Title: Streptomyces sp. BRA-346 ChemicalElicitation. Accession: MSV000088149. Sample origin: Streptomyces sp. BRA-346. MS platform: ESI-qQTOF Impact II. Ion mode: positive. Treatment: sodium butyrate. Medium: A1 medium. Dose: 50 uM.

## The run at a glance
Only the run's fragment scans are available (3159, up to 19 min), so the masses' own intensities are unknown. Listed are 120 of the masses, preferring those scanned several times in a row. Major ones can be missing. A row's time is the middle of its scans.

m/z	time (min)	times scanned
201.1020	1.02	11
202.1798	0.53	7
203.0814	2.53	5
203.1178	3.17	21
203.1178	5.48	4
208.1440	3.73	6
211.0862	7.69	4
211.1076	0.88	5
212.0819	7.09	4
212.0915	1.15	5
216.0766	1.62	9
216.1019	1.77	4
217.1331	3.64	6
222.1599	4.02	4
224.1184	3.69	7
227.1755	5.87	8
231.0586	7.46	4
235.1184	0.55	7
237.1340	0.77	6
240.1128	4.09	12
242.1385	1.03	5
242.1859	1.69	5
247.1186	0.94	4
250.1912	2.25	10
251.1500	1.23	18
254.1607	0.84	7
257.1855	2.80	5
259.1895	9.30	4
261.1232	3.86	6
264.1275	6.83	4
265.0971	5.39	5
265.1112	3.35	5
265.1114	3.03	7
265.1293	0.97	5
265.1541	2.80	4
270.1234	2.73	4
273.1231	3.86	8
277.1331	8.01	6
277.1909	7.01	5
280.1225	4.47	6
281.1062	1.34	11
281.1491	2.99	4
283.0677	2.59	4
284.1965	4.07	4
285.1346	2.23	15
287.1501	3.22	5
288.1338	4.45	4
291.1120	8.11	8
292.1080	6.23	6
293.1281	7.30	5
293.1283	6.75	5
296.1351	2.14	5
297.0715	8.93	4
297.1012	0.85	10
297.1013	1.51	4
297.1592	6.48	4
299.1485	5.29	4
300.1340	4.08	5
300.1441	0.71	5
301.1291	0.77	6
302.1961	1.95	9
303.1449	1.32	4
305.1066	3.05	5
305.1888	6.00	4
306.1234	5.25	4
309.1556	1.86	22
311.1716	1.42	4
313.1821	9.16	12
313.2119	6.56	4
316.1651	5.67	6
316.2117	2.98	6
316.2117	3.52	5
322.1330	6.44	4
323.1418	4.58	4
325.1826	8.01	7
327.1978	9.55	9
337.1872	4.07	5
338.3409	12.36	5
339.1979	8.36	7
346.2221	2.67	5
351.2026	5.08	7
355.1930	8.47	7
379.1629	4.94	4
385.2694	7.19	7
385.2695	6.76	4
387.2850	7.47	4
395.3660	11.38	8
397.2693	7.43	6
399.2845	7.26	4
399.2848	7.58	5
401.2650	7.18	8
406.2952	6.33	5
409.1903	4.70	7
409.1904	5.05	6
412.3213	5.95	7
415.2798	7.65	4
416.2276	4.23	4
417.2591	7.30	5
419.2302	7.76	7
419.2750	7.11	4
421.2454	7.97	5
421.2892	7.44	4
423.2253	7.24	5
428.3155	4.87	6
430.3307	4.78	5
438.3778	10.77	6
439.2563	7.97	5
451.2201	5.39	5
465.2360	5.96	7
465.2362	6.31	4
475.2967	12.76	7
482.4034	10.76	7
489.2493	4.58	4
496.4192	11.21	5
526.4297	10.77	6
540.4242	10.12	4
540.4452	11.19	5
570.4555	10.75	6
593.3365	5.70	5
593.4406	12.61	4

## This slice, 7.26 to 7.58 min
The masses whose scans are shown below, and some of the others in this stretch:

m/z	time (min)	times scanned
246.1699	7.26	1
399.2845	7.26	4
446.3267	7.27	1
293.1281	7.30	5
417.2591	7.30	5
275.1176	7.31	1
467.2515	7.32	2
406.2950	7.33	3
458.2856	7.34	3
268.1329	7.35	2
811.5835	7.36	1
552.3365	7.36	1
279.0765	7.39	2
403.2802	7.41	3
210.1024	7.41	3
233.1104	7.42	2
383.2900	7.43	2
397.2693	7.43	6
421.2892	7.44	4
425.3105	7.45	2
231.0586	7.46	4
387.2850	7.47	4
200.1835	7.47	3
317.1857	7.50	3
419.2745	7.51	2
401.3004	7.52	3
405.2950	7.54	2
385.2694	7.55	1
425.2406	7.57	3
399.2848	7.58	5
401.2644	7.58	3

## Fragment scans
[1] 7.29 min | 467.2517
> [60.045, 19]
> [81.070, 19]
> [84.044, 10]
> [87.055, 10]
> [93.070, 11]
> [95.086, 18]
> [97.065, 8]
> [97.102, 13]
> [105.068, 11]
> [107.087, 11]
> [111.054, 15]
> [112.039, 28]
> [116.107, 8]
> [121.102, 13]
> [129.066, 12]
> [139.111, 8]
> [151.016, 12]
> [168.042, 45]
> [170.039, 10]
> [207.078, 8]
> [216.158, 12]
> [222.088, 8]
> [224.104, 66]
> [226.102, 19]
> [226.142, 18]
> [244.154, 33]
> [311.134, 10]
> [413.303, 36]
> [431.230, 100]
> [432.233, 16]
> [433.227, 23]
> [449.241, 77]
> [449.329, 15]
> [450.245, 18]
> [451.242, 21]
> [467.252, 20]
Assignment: Neutral losses: H2O to 449.241, 2 H2O to 431.230. By mass alone: 129.066 C5H9N2O2+, 121.102 C9H13+, 112.039 C5H6NO2+, 97.102 C7H13+, 97.065 C6H9O+, 95.086 C7H11+, 93.070 C7H9+, 87.055 C3H7N2O+, 84.044 C4H6NO+, 81.070 C6H9+, 60.045 C2H6NO+. No formula scored well. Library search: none.

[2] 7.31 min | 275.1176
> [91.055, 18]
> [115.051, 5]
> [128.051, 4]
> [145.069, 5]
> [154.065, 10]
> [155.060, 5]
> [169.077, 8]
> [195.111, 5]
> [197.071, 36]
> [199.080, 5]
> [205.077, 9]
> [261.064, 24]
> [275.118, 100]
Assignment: Tentative composition C18H15N2O+. Confidence 0.88.
Possible structures for C18H14N2O [M+H]+ (probability): Pimprinaphine, c1ccc(Cc2ncc(-c3c[nH]c4ccccc34)o2)cc1 0.16; 2-benzyl-1H-pyrrolo[3,4-b]quinolin-3-one, O=C1c2nc3ccccc3cc2CN1Cc1ccccc1 0.03; other 0.81
Peaks: m/z 91.055 C7H7+ loss of C11H8N2O; m/z 154.065 C11H8N+ loss of C7H7NO; m/z 155.060 C10H7N2+ loss of C8H8O; m/z 169.077 C11H9N2+ loss of C7H6O; m/z 197.071 C12H9N2O+ loss of C6H6; m/z 275.118 C18H15N2O+ precursor

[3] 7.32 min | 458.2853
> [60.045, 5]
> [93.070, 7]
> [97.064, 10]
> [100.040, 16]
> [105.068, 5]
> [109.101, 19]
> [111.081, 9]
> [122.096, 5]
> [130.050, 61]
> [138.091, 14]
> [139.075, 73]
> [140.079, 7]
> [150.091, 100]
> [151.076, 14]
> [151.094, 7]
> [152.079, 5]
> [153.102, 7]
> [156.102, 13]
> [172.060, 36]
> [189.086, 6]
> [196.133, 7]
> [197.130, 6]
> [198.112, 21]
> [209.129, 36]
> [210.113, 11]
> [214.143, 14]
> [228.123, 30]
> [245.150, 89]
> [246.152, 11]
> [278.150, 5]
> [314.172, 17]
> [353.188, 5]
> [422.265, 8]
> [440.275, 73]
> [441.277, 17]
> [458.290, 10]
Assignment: Likely formula C22H39N3O7 ([M+H]+, ion C22H40N3O7+). Confidence 0.90.
Peaks: m/z 60.045 C2H6NO+; m/z 93.070 C7H9+; m/z 97.064 C6H9O+; m/z 100.040 C4H6NO2+; m/z 109.101 C8H13+; m/z 111.081 C7H11O+; m/z 122.096 C8H12N+; m/z 130.050 C5H8NO3+; m/z 138.091 C8H12NO+; m/z 139.075 C8H11O2+; m/z 150.091 C9H12NO+; m/z 151.076 C9H11O2+; m/z 153.102 C8H13N2O+; m/z 156.102 C8H14NO2+; m/z 172.060 C7H10NO4+; m/z 189.086 C7H13N2O4+; m/z 196.133 C11H18NO2+; m/z 198.112 C10H16NO3+; m/z 209.129 C11H17N2O2+; m/z 210.113 C11H16NO3+; m/z 214.143 C11H20NO3+; m/z 228.123 C11H18NO4+; m/z 245.150 C11H21N2O4+; m/z 314.172 C14H24N3O5+ loss of C8H16O2; m/z 422.265 C22H36N3O5+ loss of 2 H2O; m/z 440.275 C22H38N3O6+ loss of H2O; m/z 458.290 C22H40N3O7+ precursor

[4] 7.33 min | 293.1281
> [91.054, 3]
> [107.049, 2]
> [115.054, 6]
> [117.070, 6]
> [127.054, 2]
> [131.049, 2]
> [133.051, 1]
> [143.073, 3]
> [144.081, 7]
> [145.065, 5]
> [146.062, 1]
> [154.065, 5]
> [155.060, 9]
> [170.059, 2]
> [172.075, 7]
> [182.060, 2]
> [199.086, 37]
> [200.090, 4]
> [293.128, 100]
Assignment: Likely formula C18H16N2O2 ([M+H]+, ion C18H17N2O2+). Confidence 1.00. Class: Phenols.
Possible structures for C18H16N2O2 [M+H]+ (probability): 4-({5-[(4-hydroxyphenyl)methyl]pyrazin-2-yl}methyl)phenol, Oc1ccc(Cc2cnc(Cc3ccc(O)cc3)cn2)cc1 0.53; Lentzeacin C, Oc1ccc(Cc2cncc(Cc3ccc(O)cc3)n2)cc1 0.04; other 0.43
Peaks: m/z 91.054 C7H7+; m/z 107.049 C7H7O+ loss of C11H10N2O; m/z 115.054 C9H7+ loss of C9H10N2O2; m/z 117.070 C9H9+ loss of C9H8N2O2; m/z 127.054 C10H7+ loss of C8H10N2O2; m/z 131.049 C9H7O+ loss of C9H10N2O; m/z 144.081 C10H10N+ loss of C8H7NO2; m/z 145.065 C10H9O+ loss of C8H8N2O; m/z 154.065 C11H8N+ loss of C7H9NO2; m/z 155.060 C10H7N2+ loss of C8H10O2; m/z 170.059 C11H8NO+ loss of C7H9NO; m/z 172.075 C11H10NO+ loss of C7H7NO; m/z 182.060 C12H8NO+ loss of C6H9NO; m/z 199.086 C12H11N2O+ loss of C6H6O; m/z 293.128 C18H17N2O2+ precursor

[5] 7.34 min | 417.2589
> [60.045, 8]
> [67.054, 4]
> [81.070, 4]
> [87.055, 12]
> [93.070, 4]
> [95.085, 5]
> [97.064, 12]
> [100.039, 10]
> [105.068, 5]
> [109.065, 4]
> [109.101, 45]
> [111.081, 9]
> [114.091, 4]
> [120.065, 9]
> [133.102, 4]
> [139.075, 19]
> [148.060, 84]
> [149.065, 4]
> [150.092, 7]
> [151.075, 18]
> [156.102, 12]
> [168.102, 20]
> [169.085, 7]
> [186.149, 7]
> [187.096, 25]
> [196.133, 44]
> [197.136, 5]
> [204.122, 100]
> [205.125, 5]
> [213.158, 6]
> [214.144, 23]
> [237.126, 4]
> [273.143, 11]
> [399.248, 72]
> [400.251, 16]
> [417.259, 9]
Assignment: Likely formula C20H36N2O7 ([M+H]+, ion C20H37N2O7+). Confidence 0.95. Class: Carboxylic acids and derivatives.
Peaks: m/z 60.045 C2H6NO+; m/z 87.055 C3H7N2O+; m/z 95.085 C7H11+; m/z 97.064 C6H9O+; m/z 100.039 C4H6NO2+; m/z 109.101 C8H13+; m/z 111.081 C7H11O+; m/z 114.091 C6H12NO+; m/z 120.065 C4H10NO3+; m/z 139.075 C8H11O2+; m/z 148.060 C5H10NO4+; m/z 150.092 C9H12NO+; m/z 151.075 C9H11O2+; m/z 156.102 C8H14NO2+; m/z 168.102 C9H14NO2+; m/z 169.085 C9H13O3+; m/z 186.149 C10H20NO2+; m/z 187.096 C9H15O4+; m/z 196.133 C11H18NO2+; m/z 204.122 C9H18NO4+; m/z 214.144 C11H20NO3+; m/z 273.143 C12H21N2O5+ loss of C8H16O2; m/z 399.248 C20H35N2O6+ loss of H2O; m/z 417.259 C20H37N2O7+ precursor

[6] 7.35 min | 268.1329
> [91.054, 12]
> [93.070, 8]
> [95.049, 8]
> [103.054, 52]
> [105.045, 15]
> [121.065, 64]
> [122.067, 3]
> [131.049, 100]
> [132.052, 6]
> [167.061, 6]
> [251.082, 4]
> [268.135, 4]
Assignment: Ion formula C17H18NO2+; adduct and structure open. Confidence 1.00.
Peaks: m/z 91.054 C7H7+ loss of C10H11NO2; m/z 93.070 C7H9+ loss of C10H9NO2; m/z 95.049 C6H7O+ loss of C11H11NO; m/z 103.054 C8H7+ loss of C9H11NO2; m/z 121.065 C8H9O+ loss of C9H9NO; m/z 131.049 C9H7O+ loss of C8H11NO; m/z 268.135 C17H18NO2+ precursor

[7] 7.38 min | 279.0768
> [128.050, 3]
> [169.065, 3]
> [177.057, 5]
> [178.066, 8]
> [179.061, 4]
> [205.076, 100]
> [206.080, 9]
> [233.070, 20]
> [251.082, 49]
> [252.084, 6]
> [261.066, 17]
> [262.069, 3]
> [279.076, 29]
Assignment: Likely formula C16H10N2O3 ([M+H]+, ion C16H11N2O3+). Confidence 0.96.
Possible structures for C16H10N2O3 [M+H]+ (probability): 1-(furan-3-yl)-9H-pyrido[3,4-b]indole-3-carboxylic acid, O=C(O)c1cc2c([nH]c3ccccc32)c(-c2ccoc2)n1 0.16; Dehydroxymethylflazine, O=C(O)c1cc2c([nH]c3ccccc32)c(-c2ccco2)n1 0.15; other 0.69
Peaks: m/z 178.066 C13H8N+ loss of C3H3NO3; m/z 205.076 C14H9N2+ loss of C2H2O3; m/z 233.070 C15H9N2O+ loss of CH2O2; m/z 251.082 C15H11N2O2+ loss of CO; m/z 261.066 C16H9N2O2+ loss of H2O; m/z 279.076 C16H11N2O3+ precursor

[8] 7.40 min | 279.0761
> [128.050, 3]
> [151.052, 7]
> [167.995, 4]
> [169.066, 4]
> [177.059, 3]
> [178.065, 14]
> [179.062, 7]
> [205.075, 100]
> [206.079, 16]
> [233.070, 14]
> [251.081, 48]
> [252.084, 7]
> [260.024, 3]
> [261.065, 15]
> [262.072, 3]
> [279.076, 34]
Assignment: Likely formula C16H10N2O3 ([M+H]+, ion C16H11N2O3+). Confidence 0.95.
Possible structures for C16H10N2O3 [M+H]+ (probability): 1-(furan-3-yl)-9H-pyrido[3,4-b]indole-3-carboxylic acid, O=C(O)c1cc2c([nH]c3ccccc32)c(-c2ccoc2)n1 0.16; Dehydroxymethylflazine, O=C(O)c1cc2c([nH]c3ccccc32)c(-c2ccco2)n1 0.15; other 0.69
Peaks: m/z 178.065 C13H8N+ loss of C3H3NO3; m/z 205.075 C14H9N2+ loss of C2H2O3; m/z 233.070 C15H9N2O+ loss of CH2O2; m/z 251.081 C15H11N2O2+ loss of CO; m/z 261.065 C16H9N2O2+ loss of H2O; m/z 279.076 C16H11N2O3+ precursor

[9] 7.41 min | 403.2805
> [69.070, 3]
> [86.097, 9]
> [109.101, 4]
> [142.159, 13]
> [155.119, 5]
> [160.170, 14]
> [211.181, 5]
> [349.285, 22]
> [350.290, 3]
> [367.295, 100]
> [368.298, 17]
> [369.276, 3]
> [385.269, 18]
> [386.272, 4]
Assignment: Ion formula C20H39N2O6+; adduct and structure open. This scan alone may not settle the call. Some main peaks are unassigned, so the spectrum may be mixed.

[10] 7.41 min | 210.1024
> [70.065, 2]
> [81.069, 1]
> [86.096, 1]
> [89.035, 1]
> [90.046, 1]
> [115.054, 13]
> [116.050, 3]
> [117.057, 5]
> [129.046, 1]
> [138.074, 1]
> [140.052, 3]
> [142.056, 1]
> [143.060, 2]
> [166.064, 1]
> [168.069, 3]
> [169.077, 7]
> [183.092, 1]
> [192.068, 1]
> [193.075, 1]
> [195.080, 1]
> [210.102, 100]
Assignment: Ion formula C13H12N3+; adduct and structure open. Confidence 1.00.
Peaks: m/z 90.046 C7H6+•; m/z 115.054 C9H7+ loss of C4H5N3; m/z 117.057 C8H7N+•; m/z 129.046 C8H5N2+ loss of C5H7N; m/z 143.060 C9H7N2+ loss of C4H5N; m/z 166.064 C12H8N+ loss of CH4N2; m/z 169.077 C11H9N2+ loss of C2H3N; m/z 183.092 C12H11N2+ loss of HCN; m/z 193.075 C13H9N2+ loss of NH3; m/z 210.102 C13H12N3+ precursor

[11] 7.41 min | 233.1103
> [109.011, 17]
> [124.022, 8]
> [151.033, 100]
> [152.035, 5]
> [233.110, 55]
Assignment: N-Cyclohexyl-1,3-benzothiazol-2-amine, C13H16N2S, [M+H]+, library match (level 2). SMILES c1ccc2sc(NC3CCCCC3)nc2c1.
Peaks: m/z 109.011 C6H5S+ loss of C7H12N2; m/z 124.022 C6H6NS+ loss of C7H11N; m/z 151.033 C7H7N2S+ loss of C6H10; m/z 233.110 C13H17N2S+ precursor

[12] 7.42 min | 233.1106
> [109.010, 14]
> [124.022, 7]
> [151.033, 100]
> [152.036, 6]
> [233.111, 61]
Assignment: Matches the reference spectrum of N-Cyclohexyl-1,3-benzothiazol-2-amine. Formula C13H16N2S, ion [M+H]+, structure c1ccc2sc(NC3CCCCC3)nc2c1.
Peaks: m/z 109.010 C6H5S+ loss of C7H12N2; m/z 124.022 C6H6NS+ loss of C7H11N; m/z 151.033 C7H7N2S+ loss of C6H10; m/z 233.111 C13H17N2S+ precursor

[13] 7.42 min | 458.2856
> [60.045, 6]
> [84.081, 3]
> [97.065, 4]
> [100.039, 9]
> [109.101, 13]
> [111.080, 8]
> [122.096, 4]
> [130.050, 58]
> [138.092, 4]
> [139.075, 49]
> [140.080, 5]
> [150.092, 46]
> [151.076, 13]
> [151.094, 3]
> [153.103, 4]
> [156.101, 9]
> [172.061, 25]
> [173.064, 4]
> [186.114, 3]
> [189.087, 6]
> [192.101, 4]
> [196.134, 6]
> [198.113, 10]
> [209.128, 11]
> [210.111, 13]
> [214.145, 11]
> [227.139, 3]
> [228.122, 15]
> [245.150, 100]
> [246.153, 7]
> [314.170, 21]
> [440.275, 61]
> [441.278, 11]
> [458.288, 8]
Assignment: Likely formula C22H39N3O7 ([M+H]+, ion C22H40N3O7+). Confidence 0.90.
Peaks: m/z 60.045 C2H6NO+; m/z 97.065 C6H9O+; m/z 100.039 C4H6NO2+; m/z 109.101 C8H13+; m/z 111.080 C7H11O+; m/z 122.096 C8H12N+; m/z 130.050 C5H8NO3+; m/z 139.075 C8H11O2+; m/z 150.092 C9H12NO+; m/z 151.076 C9H11O2+; m/z 153.103 C8H13N2O+; m/z 156.101 C8H14NO2+; m/z 172.061 C7H10NO4+; m/z 189.087 C7H13N2O4+; m/z 196.134 C11H18NO2+; m/z 198.113 C10H16NO3+; m/z 209.128 C11H17N2O2+; m/z 210.111 C11H16NO3+; m/z 228.122 C11H18NO4+; m/z 245.150 C11H21N2O4+; m/z 314.170 C14H24N3O5+ loss of C8H16O2; m/z 440.275 C22H38N3O6+ loss of H2O; m/z 458.288 C22H40N3O7+ precursor

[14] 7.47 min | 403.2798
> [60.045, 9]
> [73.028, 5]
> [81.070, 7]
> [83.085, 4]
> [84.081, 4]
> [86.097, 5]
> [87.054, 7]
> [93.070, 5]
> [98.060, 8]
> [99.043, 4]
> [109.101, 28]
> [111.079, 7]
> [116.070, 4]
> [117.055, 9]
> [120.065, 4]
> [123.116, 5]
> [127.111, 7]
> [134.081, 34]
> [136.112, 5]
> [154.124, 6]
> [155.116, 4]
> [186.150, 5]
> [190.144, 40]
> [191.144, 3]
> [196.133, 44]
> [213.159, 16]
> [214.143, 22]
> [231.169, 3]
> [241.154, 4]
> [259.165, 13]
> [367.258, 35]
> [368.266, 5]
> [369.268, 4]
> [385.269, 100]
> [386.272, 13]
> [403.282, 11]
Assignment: Likely formula C20H38N2O6 ([M+H]+, ion C20H39N2O6+). Confidence 0.85.
Peaks: m/z 60.045 C2H6NO+; m/z 73.028 C3H5O2+; m/z 81.070 C6H9+; m/z 86.097 C5H12N+; m/z 87.054 C3H7N2O+; m/z 93.070 C7H9+; m/z 98.060 C5H8NO+; m/z 99.043 C5H7O2+; m/z 109.101 C8H13+; m/z 117.055 C5H9O3+; m/z 123.116 C9H15+; m/z 127.111 C8H15O+; m/z 134.081 C5H12NO3+; m/z 136.112 C9H14N+; m/z 190.144 C9H20NO3+; m/z 196.133 C11H18NO2+; m/z 213.159 C11H21N2O2+ loss of C9H18O4; m/z 214.143 C11H20NO3+ loss of C9H19NO3; m/z 241.154 C12H21N2O3+ loss of C8H18O3; m/z 259.165 C12H23N2O4+ loss of C8H16O2; m/z 367.258 C20H35N2O4+ loss of 2 H2O; m/z 385.269 C20H37N2O5+ loss of H2O; m/z 403.282 C20H39N2O6+ precursor

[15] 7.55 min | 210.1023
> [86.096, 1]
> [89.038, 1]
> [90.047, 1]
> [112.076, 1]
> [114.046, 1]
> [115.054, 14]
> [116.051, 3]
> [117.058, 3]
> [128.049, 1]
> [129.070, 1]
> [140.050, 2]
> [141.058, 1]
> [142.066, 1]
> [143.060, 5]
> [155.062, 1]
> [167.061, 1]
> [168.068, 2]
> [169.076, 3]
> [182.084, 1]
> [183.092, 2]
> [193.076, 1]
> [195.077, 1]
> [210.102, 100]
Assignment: Likely formula C13H11N3 ([M+H]+, ion C13H12N3+). Confidence 0.97.
Peaks: m/z 89.038 C7H5+ loss of C6H7N3; m/z 115.054 C9H7+ loss of C4H5N3; m/z 128.049 C9H6N+ loss of C4H6N2; m/z 140.050 C10H6N+ loss of C3H6N2; m/z 141.058 C10H7N+•; m/z 142.066 C10H8N+ loss of C3H4N2; m/z 143.060 C9H7N2+ loss of C4H5N; m/z 167.061 C11H7N2+ loss of C2H5N; m/z 168.068 C11H8N2+•; m/z 169.076 C11H9N2+ loss of C2H3N; m/z 183.092 C12H11N2+ loss of HCN; m/z 193.076 C13H9N2+ loss of NH3; m/z 210.102 C13H12N3+ precursor

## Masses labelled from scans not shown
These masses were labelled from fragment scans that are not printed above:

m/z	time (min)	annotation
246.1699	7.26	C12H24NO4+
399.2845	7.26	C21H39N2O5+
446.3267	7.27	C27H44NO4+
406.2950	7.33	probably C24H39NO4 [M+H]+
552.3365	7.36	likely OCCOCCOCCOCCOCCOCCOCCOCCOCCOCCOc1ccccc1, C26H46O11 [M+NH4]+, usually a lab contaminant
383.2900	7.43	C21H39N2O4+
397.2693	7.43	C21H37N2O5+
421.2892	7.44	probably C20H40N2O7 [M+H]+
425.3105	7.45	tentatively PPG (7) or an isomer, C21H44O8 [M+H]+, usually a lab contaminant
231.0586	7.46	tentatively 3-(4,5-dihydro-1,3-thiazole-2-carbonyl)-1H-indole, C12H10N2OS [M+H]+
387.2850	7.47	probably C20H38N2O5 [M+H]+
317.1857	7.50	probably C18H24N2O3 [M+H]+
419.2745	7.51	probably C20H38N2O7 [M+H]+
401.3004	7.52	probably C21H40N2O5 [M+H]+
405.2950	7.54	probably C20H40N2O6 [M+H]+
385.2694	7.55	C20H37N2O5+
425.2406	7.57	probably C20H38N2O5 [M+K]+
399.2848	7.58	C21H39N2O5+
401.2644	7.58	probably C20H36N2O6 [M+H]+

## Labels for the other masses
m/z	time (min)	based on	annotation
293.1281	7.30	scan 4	probably C18H16N2O2 [M+H]+
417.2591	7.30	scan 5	probably C20H36N2O7 [M+H]+
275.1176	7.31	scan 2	tentatively C18H15N2O+
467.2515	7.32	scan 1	no label
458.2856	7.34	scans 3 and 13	probably C22H39N3O7 [M+H]+
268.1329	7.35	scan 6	C17H18NO2+
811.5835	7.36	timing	probably [2M+H]+ of the molecule that gives 406.2950 (C24H39NO4)
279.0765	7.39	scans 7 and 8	probably C16H10N2O3 [M+H]+
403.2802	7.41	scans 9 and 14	probably C20H38N2O6 [M+H]+
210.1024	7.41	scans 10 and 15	probably C13H11N3 [M+H]+
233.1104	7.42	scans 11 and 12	putatively N-Cyclohexyl-1,3-benzothiazol-2-amine, C13H16N2S [M+H]+, usually a lab contaminant
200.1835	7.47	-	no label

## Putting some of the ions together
- At 7.33 min, 2 masses probably come from one molecule, C24H39NO4: 406.2950 [M+H]+ and 811.5835 [2M+H]+.